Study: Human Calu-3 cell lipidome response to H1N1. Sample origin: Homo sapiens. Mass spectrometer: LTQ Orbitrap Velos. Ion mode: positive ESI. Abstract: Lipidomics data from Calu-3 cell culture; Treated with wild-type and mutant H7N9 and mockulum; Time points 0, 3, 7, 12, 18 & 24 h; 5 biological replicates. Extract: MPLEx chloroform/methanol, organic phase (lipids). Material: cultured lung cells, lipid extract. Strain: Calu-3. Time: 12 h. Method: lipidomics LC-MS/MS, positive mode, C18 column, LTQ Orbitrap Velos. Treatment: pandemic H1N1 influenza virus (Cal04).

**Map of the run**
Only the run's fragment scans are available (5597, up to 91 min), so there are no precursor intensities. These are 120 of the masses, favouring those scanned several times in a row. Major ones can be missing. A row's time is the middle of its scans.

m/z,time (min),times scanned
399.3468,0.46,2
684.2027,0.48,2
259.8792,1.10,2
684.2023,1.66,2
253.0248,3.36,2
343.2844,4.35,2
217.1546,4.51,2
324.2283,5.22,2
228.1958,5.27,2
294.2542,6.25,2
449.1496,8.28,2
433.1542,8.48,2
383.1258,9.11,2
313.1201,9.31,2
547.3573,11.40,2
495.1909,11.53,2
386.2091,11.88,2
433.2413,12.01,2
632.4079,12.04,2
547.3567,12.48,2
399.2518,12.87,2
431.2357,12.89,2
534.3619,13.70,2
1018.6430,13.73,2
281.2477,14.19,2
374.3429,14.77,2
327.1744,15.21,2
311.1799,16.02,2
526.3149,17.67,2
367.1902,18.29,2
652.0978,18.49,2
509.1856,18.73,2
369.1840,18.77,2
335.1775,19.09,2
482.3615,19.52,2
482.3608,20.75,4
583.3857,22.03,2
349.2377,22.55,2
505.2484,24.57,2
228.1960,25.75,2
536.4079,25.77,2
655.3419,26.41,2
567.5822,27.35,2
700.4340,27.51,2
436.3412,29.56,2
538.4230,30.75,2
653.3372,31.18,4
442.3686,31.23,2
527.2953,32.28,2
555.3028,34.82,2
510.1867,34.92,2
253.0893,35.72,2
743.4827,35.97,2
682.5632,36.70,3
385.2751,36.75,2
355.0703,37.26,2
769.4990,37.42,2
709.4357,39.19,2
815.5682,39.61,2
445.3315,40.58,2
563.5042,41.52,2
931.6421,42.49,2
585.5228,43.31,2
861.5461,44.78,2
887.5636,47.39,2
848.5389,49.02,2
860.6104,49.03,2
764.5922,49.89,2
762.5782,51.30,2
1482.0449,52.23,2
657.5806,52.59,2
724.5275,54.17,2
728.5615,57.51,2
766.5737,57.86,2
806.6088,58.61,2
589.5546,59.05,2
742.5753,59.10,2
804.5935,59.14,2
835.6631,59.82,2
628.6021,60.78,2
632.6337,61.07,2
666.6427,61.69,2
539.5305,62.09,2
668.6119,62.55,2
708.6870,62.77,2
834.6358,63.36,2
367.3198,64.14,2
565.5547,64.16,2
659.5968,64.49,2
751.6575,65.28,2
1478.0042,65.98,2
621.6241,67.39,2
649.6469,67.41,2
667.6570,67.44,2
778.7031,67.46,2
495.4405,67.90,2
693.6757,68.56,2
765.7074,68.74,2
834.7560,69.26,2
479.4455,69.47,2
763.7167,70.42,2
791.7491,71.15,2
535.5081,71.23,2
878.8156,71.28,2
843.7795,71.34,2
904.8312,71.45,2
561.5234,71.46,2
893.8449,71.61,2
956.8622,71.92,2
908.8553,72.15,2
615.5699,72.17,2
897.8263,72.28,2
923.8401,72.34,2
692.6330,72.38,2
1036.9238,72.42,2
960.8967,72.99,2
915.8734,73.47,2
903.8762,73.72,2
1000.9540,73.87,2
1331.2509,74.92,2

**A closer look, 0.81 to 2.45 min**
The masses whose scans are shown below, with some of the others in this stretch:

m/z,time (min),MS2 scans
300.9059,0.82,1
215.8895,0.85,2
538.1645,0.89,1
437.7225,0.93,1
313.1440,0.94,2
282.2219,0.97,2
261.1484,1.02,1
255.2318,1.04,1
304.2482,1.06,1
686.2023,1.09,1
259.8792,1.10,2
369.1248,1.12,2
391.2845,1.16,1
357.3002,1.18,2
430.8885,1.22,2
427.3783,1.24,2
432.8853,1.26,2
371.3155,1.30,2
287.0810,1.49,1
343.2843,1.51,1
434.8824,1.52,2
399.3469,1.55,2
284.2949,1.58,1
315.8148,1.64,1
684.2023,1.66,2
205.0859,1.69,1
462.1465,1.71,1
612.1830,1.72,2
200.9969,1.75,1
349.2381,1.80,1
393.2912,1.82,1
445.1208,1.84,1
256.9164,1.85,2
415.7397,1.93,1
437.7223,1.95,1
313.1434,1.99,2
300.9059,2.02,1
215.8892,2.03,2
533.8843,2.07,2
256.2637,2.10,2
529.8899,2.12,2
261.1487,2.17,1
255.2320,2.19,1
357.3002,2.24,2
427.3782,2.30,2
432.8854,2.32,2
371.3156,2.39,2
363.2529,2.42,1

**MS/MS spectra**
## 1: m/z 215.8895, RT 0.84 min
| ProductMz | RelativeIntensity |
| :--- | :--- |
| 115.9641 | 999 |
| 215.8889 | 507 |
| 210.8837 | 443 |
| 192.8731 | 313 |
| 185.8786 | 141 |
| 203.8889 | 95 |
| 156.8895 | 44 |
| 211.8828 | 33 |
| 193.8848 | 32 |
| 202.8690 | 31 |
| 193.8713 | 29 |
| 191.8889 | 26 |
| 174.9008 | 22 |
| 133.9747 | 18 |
Likely inorganic or metal-containing ion. Confidence 0.80.

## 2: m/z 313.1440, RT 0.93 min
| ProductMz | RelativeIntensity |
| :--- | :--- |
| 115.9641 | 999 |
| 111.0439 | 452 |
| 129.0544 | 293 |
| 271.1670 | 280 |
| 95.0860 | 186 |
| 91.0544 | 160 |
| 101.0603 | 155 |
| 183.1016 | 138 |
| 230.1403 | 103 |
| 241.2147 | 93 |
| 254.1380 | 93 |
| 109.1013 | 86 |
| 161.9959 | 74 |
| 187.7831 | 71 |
Best ion formula, uncertain: C19H21O4+. A better scan would help confirm this. Confidence 0.72.
Assigned peaks: 91.0544 C7H7+ | 95.0860 C7H11+ | 101.0603 C5H9O2+ | 109.1013 C8H13+ | 111.0439 C6H7O2+ | 129.0544 C6H9O3+ | 183.1016 C10H15O3+

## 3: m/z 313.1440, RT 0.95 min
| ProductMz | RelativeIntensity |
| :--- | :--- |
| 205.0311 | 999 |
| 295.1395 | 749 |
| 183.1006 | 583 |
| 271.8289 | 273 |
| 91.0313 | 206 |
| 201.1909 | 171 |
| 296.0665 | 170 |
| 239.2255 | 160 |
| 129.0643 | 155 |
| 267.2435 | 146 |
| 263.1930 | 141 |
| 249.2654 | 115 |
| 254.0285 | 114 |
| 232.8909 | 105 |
Best ion formula, uncertain: C19H21O4+. A better scan would help confirm this. Some main peaks are unassigned, so the spectrum may be mixed.

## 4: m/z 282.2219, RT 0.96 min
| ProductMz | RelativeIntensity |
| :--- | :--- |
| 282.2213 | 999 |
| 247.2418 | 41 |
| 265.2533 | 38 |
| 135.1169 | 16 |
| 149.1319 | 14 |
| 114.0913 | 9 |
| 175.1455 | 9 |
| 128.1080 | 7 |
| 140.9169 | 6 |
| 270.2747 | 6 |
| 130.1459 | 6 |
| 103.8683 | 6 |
Fragments with one fitting formula: 149.1319 C11H17+, 135.1169 C10H15+.

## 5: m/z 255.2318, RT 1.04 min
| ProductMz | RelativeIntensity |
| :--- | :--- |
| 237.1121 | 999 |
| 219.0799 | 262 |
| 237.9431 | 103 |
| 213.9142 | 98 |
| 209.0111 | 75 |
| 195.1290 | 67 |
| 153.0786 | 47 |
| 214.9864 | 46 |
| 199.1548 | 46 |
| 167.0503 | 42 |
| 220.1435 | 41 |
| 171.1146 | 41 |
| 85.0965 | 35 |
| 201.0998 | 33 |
Best ion formula, uncertain: C16H31O2+. Some main peaks are unassigned, so the spectrum may be mixed.

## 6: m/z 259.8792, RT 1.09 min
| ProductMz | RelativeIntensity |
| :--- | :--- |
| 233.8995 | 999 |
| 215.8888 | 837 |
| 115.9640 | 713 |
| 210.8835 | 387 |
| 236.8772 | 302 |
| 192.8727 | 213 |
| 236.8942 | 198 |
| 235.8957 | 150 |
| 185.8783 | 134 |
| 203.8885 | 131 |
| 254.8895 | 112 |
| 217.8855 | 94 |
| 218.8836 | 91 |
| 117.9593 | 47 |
Likely inorganic or metal-containing ion. Confidence 0.65.

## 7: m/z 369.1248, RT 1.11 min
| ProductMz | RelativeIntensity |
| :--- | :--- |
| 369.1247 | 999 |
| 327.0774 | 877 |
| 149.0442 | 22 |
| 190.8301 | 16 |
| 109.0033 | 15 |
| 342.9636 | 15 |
[M+H]+ of C21H21O4P; best candidate, uncertain: 2-Isopropylphenyl diphenyl phosphate, CC(C)c1ccccc1OP(=O)(Oc1ccccc1)Oc1ccccc1. Confidence 0.67.
Candidates for C21H21O4P [M+H]+, with the chance of each: 2-Isopropylphenyl diphenyl phosphate, CC(C)c1ccccc1OP(=O)(Oc1ccccc1)Oc1ccccc1 (0.67) | diphenyl (4-propan-2-ylphenyl) phosphate, CC(C)c1ccc(OP(=O)(Oc2ccccc2)Oc2ccccc2)cc1 (0.09) | none of these (0.24)
Assigned peaks: 327.0774 C18H16O4P+ | 369.1247 C21H22O4P+ precursor

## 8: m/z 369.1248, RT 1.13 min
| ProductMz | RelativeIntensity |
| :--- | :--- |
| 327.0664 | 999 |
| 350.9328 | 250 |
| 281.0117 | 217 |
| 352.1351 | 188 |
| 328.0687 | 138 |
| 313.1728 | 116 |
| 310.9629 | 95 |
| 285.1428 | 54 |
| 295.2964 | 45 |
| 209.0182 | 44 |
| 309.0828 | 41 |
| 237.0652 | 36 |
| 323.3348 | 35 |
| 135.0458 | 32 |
Best ion formula, uncertain: C21H22O4P+. A better scan would help confirm this. Some main peaks are unassigned, so the spectrum may be mixed.

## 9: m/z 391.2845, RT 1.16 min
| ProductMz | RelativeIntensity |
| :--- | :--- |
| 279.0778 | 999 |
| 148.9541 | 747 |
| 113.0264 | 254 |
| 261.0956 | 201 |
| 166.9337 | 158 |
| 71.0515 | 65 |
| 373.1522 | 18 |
Best ion formula, uncertain: C24H39O4+. A better scan would help confirm this. Some main peaks are unassigned, so the spectrum may be mixed.

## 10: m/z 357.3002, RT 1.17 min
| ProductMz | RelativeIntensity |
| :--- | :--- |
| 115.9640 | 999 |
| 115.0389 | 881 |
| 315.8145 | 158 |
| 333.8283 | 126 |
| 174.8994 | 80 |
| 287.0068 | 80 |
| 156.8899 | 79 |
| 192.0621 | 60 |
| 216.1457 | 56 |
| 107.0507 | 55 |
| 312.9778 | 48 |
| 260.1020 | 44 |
Best ion formula, uncertain: C21H41O4+. A better scan would help confirm this. Some main peaks are unassigned, so the spectrum may be mixed.

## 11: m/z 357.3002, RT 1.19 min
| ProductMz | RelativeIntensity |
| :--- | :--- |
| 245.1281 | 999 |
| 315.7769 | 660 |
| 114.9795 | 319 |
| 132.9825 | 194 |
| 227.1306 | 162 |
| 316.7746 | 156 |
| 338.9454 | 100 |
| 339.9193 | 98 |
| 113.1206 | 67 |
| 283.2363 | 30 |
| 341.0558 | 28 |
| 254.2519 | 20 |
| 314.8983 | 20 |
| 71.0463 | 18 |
Best ion formula, uncertain: C21H41O4+. A better scan would help confirm this. Some main peaks are unassigned, so the spectrum may be mixed.

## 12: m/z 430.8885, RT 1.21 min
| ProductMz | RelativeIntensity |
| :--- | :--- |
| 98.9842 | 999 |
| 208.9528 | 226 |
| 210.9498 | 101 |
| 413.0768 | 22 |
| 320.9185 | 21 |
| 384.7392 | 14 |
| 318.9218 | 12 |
Likely inorganic or metal-containing ion. Confidence 0.80.

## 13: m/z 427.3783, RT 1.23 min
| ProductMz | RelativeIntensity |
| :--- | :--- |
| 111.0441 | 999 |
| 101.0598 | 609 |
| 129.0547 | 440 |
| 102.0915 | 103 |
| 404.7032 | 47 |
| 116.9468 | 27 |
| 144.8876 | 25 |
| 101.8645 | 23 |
C26H51O4+; most likely C26H50O4 as [M+H]+. No structure assigned. Confidence 0.99. Likely class: Fatty Acyls.
Candidates for C26H50O4 [M+H]+, with the chance of each: bis(8-methylnonyl) hexanedioate, CC(C)CCCCCCCOC(=O)CCCCC(=O)OCCCCCCCC(C)C (0.21) | didecyl hexanedioate, CCCCCCCCCCOC(=O)CCCCC(=O)OCCCCCCCCCC (0.08) | bis(5-methyl-2-propan-2-ylhexyl) hexanedioate, CC(C)CCC(COC(=O)CCCCC(=O)OCC(CCC(C)C)C(C)C)C(C)C (0.03) | none of these (0.68)
Assigned peaks: 101.0598 C5H9O2+ | 111.0441 C6H7O2+ | 129.0547 C6H9O3+

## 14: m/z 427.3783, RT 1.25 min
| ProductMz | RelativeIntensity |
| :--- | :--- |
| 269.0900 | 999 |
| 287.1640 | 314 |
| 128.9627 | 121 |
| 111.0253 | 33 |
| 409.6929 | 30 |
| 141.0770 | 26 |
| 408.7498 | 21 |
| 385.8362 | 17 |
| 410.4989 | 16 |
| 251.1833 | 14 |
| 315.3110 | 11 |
Ion formula C26H51O4+; adduct and structure open. A better scan would help confirm this. Some main peaks are unassigned, so the spectrum may be mixed.

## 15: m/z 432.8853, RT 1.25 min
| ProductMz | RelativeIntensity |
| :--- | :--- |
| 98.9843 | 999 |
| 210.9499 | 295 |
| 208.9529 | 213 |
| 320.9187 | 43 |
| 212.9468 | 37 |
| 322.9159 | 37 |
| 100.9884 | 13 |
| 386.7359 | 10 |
Likely inorganic or metal-containing ion. Confidence 0.80.

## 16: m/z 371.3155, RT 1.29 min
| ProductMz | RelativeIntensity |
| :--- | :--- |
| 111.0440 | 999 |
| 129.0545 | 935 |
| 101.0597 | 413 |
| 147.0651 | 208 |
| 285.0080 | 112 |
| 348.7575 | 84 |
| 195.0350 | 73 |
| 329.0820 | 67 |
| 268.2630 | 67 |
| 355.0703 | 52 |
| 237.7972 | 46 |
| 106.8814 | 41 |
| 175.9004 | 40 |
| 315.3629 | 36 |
C22H43O4+; most likely C22H42O4 as [M+H]+. No structure assigned. Confidence 0.99. Likely class: Fatty Acyls.
Assigned peaks: 101.0597 C5H9O2+ | 111.0440 C6H7O2+ | 129.0545 C6H9O3+ | 147.0651 C6H11O4+

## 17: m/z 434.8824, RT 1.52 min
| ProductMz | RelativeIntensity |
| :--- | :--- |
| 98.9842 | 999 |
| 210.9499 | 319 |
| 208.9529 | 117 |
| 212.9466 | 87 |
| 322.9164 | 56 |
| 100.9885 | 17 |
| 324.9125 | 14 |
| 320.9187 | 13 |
Likely inorganic or metal-containing ion. Confidence 0.80.

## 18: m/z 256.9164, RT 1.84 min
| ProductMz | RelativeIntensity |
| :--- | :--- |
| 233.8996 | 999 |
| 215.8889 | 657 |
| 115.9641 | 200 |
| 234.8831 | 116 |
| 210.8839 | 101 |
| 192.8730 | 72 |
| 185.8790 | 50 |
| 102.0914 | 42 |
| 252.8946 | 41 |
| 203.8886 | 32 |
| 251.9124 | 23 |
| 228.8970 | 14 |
Likely inorganic or metal-containing ion. Confidence 0.80.

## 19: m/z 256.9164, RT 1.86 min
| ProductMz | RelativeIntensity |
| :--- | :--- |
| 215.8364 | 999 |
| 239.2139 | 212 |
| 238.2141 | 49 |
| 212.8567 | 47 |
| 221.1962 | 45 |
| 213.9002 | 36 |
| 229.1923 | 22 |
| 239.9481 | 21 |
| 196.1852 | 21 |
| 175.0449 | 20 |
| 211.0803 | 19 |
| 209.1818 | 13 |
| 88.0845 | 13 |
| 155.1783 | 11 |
Likely inorganic or metal-containing ion. A better scan would help confirm this. Confidence 0.78.

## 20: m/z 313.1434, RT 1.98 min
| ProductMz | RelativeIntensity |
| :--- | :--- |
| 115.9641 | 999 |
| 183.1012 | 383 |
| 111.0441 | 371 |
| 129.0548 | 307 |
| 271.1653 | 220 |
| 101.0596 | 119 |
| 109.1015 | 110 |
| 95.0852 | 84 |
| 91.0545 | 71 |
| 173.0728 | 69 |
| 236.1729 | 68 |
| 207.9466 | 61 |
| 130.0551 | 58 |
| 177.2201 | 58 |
Best ion formula, uncertain: C19H21O4+. Confidence 0.80.
Assigned peaks: 91.0545 C7H7+ | 95.0852 C7H11+ | 101.0596 C5H9O2+ | 109.1015 C8H13+ | 111.0441 C6H7O2+ | 129.0548 C6H9O3+ | 183.1012 C10H15O3+

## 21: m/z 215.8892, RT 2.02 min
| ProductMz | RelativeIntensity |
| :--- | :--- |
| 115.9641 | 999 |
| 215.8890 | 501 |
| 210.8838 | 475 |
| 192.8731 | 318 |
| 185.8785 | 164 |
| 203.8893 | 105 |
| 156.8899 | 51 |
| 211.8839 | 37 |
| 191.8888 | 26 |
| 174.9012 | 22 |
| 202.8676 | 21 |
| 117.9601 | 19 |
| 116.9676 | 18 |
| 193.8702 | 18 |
Likely inorganic or metal-containing ion. Confidence 0.80.

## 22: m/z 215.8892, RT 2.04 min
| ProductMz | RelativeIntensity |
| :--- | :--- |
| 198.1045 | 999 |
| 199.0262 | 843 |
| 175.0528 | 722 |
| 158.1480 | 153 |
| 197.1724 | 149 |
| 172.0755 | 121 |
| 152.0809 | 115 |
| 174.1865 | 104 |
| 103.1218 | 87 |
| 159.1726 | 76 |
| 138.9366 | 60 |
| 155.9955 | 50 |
Likely inorganic or metal-containing ion. A better scan would help confirm this. Confidence 0.78.

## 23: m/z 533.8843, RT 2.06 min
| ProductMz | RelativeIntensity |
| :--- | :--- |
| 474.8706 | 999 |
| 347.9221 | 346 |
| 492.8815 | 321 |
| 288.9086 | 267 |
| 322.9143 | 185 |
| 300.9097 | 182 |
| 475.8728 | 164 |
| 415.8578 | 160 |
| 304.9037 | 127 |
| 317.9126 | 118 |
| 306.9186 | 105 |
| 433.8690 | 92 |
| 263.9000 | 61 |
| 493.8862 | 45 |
Likely inorganic or metal-containing ion. Confidence 0.80.

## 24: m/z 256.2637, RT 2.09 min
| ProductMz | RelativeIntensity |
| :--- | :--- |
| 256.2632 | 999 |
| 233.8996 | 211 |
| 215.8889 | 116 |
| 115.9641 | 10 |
Best ion formula, uncertain: C16H34NO+. A better scan would help confirm this.

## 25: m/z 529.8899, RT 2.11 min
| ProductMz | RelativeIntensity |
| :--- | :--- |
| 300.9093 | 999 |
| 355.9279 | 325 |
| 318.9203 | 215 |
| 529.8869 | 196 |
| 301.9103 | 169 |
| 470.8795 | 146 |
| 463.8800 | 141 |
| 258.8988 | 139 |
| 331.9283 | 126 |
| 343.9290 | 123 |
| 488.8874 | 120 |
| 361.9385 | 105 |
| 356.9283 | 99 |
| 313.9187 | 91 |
Likely inorganic or metal-containing ion. Confidence 0.80.

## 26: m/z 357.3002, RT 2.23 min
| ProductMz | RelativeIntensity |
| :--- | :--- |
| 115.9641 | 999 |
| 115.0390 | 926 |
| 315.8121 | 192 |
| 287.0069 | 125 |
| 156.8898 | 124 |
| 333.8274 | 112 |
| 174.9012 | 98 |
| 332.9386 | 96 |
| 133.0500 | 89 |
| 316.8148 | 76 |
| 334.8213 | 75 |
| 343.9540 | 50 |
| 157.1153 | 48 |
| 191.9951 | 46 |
Ion formula C21H41O4+; adduct and structure open. A better scan would help confirm this. Some main peaks are unassigned, so the spectrum may be mixed.

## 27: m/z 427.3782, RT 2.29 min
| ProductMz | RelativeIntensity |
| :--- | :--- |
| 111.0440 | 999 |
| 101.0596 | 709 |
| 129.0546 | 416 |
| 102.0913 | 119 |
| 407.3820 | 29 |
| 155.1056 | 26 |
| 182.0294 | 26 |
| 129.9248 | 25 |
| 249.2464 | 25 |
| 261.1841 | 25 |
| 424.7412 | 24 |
C26H51O4+; most likely C26H50O4 as [M+H]+. No structure assigned. Confidence 0.98. Likely class: Fatty Acyls.
Candidates for C26H50O4 [M+H]+, with the chance of each: bis(8-methylnonyl) hexanedioate, CC(C)CCCCCCCOC(=O)CCCCC(=O)OCCCCCCCC(C)C (0.21) | didecyl hexanedioate, CCCCCCCCCCOC(=O)CCCCC(=O)OCCCCCCCCCC (0.08) | bis(5-methyl-2-propan-2-ylhexyl) hexanedioate, CC(C)CCC(COC(=O)CCCCC(=O)OCC(CCC(C)C)C(C)C)C(C)C (0.03) | none of these (0.68)
Assigned peaks: 101.0596 C5H9O2+ | 111.0440 C6H7O2+ | 129.0546 C6H9O3+

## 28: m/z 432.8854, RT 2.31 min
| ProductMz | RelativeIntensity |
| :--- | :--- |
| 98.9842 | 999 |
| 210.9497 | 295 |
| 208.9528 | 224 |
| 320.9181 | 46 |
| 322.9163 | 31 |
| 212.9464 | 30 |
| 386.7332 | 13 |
Likely inorganic or metal-containing ion. Confidence 0.80.

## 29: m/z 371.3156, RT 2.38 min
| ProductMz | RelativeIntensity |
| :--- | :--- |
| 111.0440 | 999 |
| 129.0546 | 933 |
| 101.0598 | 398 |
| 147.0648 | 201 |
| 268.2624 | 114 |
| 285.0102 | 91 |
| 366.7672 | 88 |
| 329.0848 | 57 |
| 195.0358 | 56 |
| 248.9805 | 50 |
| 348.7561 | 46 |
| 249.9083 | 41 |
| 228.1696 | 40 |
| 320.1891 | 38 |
C22H43O4+; most likely C22H42O4 as [M+H]+. No structure assigned. Confidence 0.98. Likely class: Fatty Acyls.
Assigned peaks: 101.0598 C5H9O2+ | 111.0440 C6H7O2+ | 129.0546 C6H9O3+ | 147.0648 C6H11O4+

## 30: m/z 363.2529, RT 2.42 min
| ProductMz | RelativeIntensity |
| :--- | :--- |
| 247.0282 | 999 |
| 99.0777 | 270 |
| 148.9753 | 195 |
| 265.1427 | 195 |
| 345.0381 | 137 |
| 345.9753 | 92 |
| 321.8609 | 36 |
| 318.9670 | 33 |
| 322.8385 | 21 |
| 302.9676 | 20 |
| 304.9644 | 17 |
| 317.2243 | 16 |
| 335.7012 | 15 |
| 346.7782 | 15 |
Best ion formula, uncertain: C22H35O4+. Some main peaks are unassigned, so the spectrum may be mixed.

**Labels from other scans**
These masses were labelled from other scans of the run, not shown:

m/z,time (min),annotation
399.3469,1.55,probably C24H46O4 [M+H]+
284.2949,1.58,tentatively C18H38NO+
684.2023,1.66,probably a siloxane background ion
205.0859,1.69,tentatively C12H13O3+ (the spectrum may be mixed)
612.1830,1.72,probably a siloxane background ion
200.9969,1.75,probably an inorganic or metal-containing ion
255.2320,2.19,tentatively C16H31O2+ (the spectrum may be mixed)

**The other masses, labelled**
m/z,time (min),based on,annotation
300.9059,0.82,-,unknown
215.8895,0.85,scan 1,probably an inorganic or metal-containing ion
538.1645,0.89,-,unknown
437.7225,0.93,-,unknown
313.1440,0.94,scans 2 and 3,tentatively C19H21O4+
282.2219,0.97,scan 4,unknown
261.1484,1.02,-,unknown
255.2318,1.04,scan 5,tentatively C16H31O2+ (the spectrum may be mixed)
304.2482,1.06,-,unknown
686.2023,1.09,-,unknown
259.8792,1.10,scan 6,probably an inorganic or metal-containing ion
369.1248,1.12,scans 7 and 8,"tentatively 2-Isopropylphenyl diphenyl phosphate, C21H21O4P [M+H]+, usually a lab contaminant"
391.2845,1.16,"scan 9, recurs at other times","tentatively C24H39O4+ (the spectrum may be mixed) (perhaps background, or a peak's tail)"
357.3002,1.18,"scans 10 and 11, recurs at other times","tentatively C21H41O4+ (the spectrum may be mixed) (perhaps background, or a peak's tail)"
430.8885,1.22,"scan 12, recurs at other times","probably an inorganic or metal-containing ion (perhaps background, or a peak's tail)"
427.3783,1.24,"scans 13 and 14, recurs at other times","probably C26H50O4 [M+H]+ (perhaps background, or a peak's tail)"
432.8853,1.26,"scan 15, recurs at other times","probably an inorganic or metal-containing ion (perhaps background, or a peak's tail)"
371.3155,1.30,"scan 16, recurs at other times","probably C22H42O4 [M+H]+ (perhaps background, or a peak's tail)"
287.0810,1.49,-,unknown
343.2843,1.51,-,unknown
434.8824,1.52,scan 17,probably an inorganic or metal-containing ion
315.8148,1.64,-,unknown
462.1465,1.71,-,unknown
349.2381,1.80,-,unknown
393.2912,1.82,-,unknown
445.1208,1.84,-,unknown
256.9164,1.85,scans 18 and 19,probably an inorganic or metal-containing ion
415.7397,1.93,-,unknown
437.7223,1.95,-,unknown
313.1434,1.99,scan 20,tentatively C19H21O4+
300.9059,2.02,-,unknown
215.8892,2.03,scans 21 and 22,probably an inorganic or metal-containing ion
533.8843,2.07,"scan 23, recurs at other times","probably an inorganic or metal-containing ion (perhaps background, or a peak's tail)"
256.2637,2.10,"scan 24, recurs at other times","tentatively C16H34NO+ (perhaps background, or a peak's tail)"
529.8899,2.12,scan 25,probably an inorganic or metal-containing ion
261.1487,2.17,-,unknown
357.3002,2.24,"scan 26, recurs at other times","probably C21H41O4+ (the spectrum may be mixed) (perhaps background, or a peak's tail)"
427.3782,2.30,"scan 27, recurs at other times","probably C26H50O4 [M+H]+ (perhaps background, or a peak's tail)"
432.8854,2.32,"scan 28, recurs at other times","probably an inorganic or metal-containing ion (perhaps background, or a peak's tail)"
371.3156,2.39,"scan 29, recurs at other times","probably C22H42O4 [M+H]+ (perhaps background, or a peak's tail)"
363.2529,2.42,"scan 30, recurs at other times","tentatively C22H35O4+ (the spectrum may be mixed) (perhaps background, or a peak's tail)"